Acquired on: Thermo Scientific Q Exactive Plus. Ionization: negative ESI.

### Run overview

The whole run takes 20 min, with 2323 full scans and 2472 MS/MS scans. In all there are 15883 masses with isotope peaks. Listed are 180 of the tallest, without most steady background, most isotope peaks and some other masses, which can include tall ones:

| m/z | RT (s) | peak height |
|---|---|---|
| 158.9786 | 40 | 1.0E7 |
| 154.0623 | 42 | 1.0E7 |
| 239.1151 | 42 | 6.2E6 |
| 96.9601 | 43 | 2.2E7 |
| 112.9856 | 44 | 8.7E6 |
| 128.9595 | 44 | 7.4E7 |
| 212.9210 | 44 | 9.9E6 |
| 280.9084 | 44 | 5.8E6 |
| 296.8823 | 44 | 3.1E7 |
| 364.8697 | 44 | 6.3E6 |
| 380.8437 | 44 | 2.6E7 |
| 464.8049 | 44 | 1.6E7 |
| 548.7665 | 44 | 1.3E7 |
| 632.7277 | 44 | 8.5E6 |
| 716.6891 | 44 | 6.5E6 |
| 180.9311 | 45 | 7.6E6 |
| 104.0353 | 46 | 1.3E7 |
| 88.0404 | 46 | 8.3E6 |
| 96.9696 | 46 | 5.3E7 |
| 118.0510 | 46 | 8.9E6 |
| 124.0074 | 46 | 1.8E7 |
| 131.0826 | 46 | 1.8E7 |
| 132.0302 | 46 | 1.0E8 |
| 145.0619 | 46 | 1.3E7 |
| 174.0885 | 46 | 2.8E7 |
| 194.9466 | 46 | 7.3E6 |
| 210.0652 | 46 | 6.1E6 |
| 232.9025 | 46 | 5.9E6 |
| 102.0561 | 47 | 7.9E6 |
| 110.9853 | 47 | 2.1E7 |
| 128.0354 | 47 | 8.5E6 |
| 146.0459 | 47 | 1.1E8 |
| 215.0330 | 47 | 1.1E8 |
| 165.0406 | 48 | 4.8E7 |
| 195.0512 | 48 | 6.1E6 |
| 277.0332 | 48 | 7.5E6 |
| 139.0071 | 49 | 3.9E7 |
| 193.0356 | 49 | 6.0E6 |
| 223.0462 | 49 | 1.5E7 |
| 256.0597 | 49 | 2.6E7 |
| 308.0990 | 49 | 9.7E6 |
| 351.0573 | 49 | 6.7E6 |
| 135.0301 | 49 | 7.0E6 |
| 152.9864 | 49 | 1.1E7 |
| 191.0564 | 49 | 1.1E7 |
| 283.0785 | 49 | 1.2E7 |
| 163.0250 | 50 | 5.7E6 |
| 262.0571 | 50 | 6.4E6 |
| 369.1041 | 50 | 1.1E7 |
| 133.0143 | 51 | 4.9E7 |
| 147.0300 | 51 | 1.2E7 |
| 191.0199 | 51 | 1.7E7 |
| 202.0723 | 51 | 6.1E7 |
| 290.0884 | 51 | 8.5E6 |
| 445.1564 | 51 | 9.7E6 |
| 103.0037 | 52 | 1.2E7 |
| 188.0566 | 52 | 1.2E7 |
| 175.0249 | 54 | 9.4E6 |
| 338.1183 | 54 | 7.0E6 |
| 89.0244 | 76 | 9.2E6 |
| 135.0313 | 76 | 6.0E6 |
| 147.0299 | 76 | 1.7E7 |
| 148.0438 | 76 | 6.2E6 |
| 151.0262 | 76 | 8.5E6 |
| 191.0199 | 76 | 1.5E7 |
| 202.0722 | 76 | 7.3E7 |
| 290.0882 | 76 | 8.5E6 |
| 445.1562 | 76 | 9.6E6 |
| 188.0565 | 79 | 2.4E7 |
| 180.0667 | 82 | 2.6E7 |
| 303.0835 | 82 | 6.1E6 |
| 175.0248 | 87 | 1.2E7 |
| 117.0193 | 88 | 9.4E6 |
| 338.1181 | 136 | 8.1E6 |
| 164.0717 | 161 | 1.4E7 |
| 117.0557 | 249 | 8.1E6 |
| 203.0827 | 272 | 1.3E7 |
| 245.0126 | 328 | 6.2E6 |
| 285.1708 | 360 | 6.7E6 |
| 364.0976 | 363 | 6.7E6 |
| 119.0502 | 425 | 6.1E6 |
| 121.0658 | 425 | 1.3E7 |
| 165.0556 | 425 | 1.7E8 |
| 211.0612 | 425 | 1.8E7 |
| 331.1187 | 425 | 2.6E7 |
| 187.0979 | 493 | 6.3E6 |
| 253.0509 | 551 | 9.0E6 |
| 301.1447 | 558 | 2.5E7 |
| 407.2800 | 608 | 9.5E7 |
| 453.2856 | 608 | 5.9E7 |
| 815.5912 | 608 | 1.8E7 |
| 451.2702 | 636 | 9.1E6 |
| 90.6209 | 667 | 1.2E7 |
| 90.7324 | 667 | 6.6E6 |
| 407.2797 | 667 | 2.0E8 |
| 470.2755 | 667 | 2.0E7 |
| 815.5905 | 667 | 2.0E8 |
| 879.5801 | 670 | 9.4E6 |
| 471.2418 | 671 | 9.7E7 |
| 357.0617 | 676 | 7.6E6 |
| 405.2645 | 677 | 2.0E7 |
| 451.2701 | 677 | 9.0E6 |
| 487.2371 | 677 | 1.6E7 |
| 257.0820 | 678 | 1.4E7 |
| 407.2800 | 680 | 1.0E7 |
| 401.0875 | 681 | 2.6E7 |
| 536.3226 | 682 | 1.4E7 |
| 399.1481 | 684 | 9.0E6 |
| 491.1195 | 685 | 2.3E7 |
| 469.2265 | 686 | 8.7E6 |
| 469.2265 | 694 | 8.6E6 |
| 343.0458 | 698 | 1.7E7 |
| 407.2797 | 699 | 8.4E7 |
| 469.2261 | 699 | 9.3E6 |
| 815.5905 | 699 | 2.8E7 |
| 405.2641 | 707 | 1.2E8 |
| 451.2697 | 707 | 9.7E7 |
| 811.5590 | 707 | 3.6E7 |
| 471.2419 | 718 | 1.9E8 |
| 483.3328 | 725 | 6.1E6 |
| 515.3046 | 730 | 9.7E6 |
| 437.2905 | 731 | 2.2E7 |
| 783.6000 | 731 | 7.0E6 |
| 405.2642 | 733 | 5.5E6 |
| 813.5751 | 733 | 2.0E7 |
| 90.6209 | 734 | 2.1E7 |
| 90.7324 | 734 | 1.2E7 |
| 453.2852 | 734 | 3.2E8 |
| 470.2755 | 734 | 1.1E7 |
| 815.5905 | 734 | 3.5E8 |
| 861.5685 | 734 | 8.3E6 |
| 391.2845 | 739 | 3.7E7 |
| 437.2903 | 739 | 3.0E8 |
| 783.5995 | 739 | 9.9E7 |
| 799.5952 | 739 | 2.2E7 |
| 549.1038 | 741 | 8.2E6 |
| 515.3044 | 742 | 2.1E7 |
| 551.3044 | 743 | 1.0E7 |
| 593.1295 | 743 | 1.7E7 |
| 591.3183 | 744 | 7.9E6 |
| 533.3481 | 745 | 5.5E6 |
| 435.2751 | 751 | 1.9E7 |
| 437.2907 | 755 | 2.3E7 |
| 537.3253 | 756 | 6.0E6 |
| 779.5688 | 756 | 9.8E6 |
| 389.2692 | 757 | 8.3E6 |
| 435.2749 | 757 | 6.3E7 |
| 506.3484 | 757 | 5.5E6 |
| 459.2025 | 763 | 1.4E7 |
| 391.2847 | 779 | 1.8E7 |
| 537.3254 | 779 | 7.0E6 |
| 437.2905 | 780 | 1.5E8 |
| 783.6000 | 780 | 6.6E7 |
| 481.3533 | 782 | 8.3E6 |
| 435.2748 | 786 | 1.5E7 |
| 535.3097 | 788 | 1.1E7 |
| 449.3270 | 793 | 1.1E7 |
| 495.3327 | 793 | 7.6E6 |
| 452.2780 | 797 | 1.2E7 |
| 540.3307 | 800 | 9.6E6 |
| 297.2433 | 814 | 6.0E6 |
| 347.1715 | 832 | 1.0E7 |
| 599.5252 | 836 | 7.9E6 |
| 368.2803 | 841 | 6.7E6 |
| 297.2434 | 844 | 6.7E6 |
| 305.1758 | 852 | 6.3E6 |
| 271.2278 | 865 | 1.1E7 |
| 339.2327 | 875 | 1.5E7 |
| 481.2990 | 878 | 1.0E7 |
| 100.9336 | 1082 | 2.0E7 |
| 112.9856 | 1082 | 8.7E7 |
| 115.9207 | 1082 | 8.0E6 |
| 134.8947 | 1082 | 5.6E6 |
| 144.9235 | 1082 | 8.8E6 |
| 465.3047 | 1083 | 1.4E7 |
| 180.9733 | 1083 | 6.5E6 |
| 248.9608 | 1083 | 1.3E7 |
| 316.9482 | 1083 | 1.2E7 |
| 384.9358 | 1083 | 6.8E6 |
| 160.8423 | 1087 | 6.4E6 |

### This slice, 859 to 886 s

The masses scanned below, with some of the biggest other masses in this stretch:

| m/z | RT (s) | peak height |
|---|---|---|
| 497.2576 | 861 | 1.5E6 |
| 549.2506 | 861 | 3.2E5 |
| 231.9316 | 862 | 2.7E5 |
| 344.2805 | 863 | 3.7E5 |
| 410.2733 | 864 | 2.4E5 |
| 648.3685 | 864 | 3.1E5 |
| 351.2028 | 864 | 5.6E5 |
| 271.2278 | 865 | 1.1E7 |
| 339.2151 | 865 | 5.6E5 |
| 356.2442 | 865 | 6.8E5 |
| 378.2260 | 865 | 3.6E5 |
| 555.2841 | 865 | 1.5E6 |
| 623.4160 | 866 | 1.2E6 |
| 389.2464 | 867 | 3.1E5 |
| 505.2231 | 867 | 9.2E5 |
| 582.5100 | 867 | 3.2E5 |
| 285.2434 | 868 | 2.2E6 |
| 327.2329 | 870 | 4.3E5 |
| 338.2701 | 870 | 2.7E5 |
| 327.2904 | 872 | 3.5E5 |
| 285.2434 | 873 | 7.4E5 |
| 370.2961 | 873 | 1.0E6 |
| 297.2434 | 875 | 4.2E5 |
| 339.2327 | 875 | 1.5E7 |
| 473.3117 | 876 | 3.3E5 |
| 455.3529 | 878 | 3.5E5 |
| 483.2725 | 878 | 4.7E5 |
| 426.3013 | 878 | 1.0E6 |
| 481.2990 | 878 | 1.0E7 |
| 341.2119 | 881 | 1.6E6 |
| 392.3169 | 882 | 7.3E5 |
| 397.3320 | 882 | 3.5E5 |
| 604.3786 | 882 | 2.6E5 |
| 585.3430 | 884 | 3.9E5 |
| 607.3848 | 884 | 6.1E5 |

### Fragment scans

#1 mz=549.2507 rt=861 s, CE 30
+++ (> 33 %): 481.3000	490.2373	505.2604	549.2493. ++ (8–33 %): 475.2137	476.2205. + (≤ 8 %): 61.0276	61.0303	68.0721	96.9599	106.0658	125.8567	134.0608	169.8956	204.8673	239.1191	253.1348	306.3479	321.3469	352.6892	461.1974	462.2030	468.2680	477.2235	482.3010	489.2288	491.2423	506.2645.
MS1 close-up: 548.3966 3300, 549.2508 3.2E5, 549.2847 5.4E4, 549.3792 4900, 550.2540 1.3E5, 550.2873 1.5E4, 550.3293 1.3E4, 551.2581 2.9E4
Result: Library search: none. No confident formula. Neutral losses: CO2 to 505.2604.

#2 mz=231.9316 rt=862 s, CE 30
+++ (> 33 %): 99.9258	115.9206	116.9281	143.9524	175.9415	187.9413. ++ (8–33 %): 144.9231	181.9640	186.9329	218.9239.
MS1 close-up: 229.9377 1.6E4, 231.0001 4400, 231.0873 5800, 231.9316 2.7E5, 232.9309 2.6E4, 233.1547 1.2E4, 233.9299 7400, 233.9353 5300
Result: Likely inorganic or metal-containing ion. Confidence 0.80.

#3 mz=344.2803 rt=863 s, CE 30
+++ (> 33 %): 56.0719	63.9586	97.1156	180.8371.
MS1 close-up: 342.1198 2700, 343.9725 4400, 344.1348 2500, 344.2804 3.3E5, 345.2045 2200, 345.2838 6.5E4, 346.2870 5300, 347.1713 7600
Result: Ion formula probably C19H38NO4-. Much of the strong signal is not assigned to this ion.

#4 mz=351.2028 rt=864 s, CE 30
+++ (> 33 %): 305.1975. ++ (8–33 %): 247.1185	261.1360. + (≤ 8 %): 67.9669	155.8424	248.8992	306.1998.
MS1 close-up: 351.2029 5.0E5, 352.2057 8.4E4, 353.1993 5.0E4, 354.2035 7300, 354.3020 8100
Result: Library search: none. Ranked ion formulas (unconfirmed): C16H31O8- 0.87. Under C16H31O8-: assigned ions: 305.1975 C15H29O6-, 247.1185 C11H19O6-. Neutral losses: CH2O2 to 305.1975.

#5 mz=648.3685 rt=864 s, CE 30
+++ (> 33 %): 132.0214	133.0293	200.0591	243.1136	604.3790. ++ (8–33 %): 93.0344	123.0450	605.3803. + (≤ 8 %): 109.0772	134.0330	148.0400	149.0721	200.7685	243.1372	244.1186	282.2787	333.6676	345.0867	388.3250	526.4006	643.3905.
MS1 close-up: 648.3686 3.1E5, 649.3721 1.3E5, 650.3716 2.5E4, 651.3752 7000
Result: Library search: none. Ranked ion formulas (unconfirmed): C34H54N3O7S- 0.41. Neutral losses: CO2 to 604.3790.

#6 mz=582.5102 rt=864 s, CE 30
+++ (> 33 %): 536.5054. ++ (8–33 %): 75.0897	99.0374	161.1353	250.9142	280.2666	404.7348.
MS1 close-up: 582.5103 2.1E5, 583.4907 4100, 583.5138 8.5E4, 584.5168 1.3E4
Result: Ion formula C35H68NO5-; adduct and structure open.

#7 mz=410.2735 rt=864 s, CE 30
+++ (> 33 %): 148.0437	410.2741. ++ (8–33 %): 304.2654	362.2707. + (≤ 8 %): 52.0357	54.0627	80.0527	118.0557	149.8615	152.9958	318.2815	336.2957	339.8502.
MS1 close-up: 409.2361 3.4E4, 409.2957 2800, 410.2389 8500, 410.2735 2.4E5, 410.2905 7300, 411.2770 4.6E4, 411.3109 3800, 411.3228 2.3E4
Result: Tentatively the lipid FA 18:2 amide of methionine (C23H41NO3S, [M-H]-). Confidence 0.69.
Fragment ions: m/z 410.2741 C23H40NO3S- (precursor); m/z 362.2707 C22H36NO3- (loss of CH4S); m/z 304.2654 C20H34NO-; m/z 148.0437 C5H10NO2S-

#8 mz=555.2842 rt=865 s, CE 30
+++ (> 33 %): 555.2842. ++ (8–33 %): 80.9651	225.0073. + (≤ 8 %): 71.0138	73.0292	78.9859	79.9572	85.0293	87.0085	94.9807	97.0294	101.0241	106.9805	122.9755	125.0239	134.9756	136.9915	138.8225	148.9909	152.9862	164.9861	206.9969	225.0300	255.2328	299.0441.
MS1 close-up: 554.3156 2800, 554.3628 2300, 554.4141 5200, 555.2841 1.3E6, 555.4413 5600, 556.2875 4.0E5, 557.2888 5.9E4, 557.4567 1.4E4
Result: Ion formula C25H47O11S-; adduct and structure open. Confidence 1.00. Class: Glycerolipids.
Fragment ions: m/z 555.2842 C25H47O11S- (precursor); m/z 299.0441 C9H15O9S-; m/z 255.2328 C16H31O2-; m/z 225.0073 C6H9O7S-; m/z 206.9969 C6H7O6S-; m/z 164.9861 C4H5O5S-; m/z 152.9862 C3H5O5S-; m/z 148.9909 C4H5O4S-; m/z 134.9756 C3H3O4S-; m/z 125.0239 C6H5O3-; m/z 122.9755 C2H3O4S-; m/z 101.0241 C4H5O3-; m/z 97.0294 C5H5O2-; m/z 94.9807 CH3O3S-; m/z 87.0085 C3H3O3-; m/z 85.0293 C4H5O2-; m/z 80.9651 HO3S-; m/z 78.9859 CH3O2S-; m/z 71.0138 C3H3O2-

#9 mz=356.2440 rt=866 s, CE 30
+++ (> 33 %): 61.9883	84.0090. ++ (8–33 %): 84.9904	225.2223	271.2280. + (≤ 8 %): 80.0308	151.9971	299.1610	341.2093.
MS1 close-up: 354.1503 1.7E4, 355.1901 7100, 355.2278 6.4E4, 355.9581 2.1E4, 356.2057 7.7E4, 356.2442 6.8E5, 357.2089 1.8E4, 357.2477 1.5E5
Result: Level 4: C19H34NO5-.
Fragment ions: m/z 271.2280 C16H31O3- (loss of C3H3NO2); m/z 225.2223 C15H29O-; m/z 84.0090 C3H2NO2-

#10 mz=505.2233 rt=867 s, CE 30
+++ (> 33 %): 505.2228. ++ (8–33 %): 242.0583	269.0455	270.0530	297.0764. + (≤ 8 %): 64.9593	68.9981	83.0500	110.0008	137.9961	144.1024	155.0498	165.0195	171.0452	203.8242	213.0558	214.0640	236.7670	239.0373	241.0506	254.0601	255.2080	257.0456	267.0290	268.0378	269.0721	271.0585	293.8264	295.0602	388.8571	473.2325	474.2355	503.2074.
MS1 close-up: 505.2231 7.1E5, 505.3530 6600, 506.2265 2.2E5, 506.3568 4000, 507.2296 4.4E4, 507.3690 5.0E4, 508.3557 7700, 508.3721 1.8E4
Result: Ion C30H33O7-, likely [M-H]- of C30H34O7; structure open. Confidence 0.98.
Fragment ions: m/z 505.2228 C30H33O7- (precursor); m/z 297.0764 C17H13O5-; m/z 295.0602 C17H11O5-; m/z 270.0530 C15H10O5-•; m/z 269.0455 C15H9O5-; m/z 242.0583 C14H10O4-•; m/z 241.0506 C14H9O4-; m/z 213.0558 C13H9O3-; m/z 171.0452 C11H7O2-; m/z 165.0195 C8H5O4-; m/z 155.0498 C11H7O-; m/z 68.9981 C3HO2-

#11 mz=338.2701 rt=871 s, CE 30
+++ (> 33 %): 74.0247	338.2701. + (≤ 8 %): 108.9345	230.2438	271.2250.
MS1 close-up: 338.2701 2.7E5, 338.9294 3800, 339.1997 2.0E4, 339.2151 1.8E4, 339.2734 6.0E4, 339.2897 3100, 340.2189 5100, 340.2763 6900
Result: Ion C20H36NO3-, likely [M-H]- of C20H37NO3; structure open. Confidence 0.89. Class: Carboxylic acids and derivatives.
Fragment ions: m/z 338.2701 C20H36NO3- (precursor); m/z 74.0247 C2H4NO2-

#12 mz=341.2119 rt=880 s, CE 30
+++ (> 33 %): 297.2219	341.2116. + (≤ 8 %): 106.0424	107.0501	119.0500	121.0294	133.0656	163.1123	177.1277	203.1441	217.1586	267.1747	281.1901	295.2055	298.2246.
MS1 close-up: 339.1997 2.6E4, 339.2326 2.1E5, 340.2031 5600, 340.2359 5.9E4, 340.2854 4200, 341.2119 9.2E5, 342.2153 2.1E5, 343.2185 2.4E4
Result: Ion formula C22H29O3-; adduct and structure open. Confidence 0.99.
Fragment ions: m/z 341.2116 C22H29O3- (precursor); m/z 297.2219 C21H29O- (loss of CO2); m/z 295.2055 C21H27O- (loss of CH2O2); m/z 121.0294 C7H5O2-; m/z 119.0500 C8H7O-; m/z 107.0501 C7H7O-

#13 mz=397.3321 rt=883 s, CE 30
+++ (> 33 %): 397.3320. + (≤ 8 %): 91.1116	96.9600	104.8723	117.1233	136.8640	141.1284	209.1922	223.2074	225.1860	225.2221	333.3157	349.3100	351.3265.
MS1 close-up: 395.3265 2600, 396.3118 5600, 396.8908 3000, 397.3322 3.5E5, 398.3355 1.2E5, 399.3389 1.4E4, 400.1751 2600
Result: Ion formula C24H45O4-; adduct and structure open. Confidence 0.99.
Fragment ions: m/z 397.3320 C24H45O4- (precursor); m/z 351.3265 C23H43O2- (loss of CH2O2); m/z 349.3100 C23H41O2- (loss of CH4O2); m/z 333.3157 C23H41O- (loss of CH2O2 + H2O); m/z 225.2221 C15H29O-; m/z 225.1860 C14H25O2-; m/z 223.2074 C15H27O-; m/z 141.1284 C9H17O-

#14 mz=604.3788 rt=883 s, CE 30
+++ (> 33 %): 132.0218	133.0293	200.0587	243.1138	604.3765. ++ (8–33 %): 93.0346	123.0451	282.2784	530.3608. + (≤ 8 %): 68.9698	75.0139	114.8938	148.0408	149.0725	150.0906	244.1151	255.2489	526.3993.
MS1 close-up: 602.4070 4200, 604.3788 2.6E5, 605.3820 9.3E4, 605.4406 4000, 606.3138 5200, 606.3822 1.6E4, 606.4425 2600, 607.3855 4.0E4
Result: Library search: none. No confident formula.

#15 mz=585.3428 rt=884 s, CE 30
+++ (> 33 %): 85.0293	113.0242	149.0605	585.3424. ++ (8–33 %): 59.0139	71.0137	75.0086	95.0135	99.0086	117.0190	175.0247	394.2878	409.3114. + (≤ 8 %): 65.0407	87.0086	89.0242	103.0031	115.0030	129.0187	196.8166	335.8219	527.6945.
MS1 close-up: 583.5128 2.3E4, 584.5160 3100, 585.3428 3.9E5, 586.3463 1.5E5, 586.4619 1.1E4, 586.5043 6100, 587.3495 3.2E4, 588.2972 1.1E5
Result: Ion C34H49O8-, likely [M-H]- of C34H50O8; structure open. Confidence 0.97.
Fragment ions: m/z 585.3424 C34H49O8- (precursor); m/z 409.3114 C28H41O2-; m/z 394.2878 C27H38O2-•; m/z 175.0247 C6H7O6-; m/z 149.0605 C9H9O2-; m/z 129.0187 C5H5O4-; m/z 117.0190 C4H5O4-; m/z 115.0030 C4H3O4-; m/z 113.0242 C5H5O3-; m/z 103.0031 C3H3O4-; m/z 99.0086 C4H3O3-; m/z 95.0135 C5H3O2-; m/z 89.0242 C3H5O3-; m/z 87.0086 C3H3O3-; m/z 85.0293 C4H5O2-; m/z 75.0086 C2H3O3-; m/z 71.0137 C3H3O2-; m/z 59.0139 C2H3O2-

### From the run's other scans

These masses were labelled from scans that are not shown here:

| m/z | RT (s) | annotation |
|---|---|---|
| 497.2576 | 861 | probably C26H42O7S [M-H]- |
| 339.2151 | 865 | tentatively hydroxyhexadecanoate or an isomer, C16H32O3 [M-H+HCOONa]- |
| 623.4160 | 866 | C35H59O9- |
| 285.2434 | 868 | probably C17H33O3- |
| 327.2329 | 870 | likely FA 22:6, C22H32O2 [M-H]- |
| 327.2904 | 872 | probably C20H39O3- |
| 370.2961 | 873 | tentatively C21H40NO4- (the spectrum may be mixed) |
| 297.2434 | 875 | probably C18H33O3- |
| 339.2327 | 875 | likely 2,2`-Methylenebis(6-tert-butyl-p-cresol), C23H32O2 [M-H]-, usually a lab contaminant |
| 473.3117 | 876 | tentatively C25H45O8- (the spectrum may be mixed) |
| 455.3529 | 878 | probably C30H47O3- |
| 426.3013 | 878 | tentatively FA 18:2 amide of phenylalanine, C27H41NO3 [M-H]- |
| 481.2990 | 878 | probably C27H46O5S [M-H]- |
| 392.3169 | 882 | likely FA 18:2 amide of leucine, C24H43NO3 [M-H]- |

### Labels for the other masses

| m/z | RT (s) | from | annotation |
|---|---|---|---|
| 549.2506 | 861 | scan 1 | unlabelled |
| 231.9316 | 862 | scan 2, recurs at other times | probably an inorganic or metal-containing ion (perhaps background, or a peak's tail) |
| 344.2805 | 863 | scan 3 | tentatively C19H38NO4- (the spectrum may be mixed) |
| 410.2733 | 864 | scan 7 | tentatively FA 18:2 amide of methionine, C23H41NO3S [M-H]- |
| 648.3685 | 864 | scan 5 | unlabelled |
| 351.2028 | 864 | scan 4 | unlabelled |
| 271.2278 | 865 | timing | probably [M-H]- of the molecule that gives 339.2151 (tentatively hydroxyhexadecanoate or an isomer) |
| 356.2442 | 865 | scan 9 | C19H34NO5- |
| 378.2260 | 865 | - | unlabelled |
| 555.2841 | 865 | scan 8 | C25H47O11S- |
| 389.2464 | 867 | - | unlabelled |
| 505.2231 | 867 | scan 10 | probably C30H34O7 [M-H]- |
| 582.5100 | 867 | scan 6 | probably C35H68NO5- |
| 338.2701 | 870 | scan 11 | probably C20H37NO3 [M-H]- |
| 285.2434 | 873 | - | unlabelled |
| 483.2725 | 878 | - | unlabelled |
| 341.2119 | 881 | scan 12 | C22H29O3- |
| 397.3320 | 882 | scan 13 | C24H45O4- |
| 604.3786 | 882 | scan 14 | unlabelled |
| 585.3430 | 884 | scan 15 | probably C34H50O8 [M-H]- |
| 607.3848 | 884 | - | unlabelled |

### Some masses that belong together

- At 865 s, 2 masses probably come from one molecule, tentatively hydroxyhexadecanoate or an isomer (C16H32O3): 339.2151 [M-H+HCOONa]- and 271.2278 [M-H]-.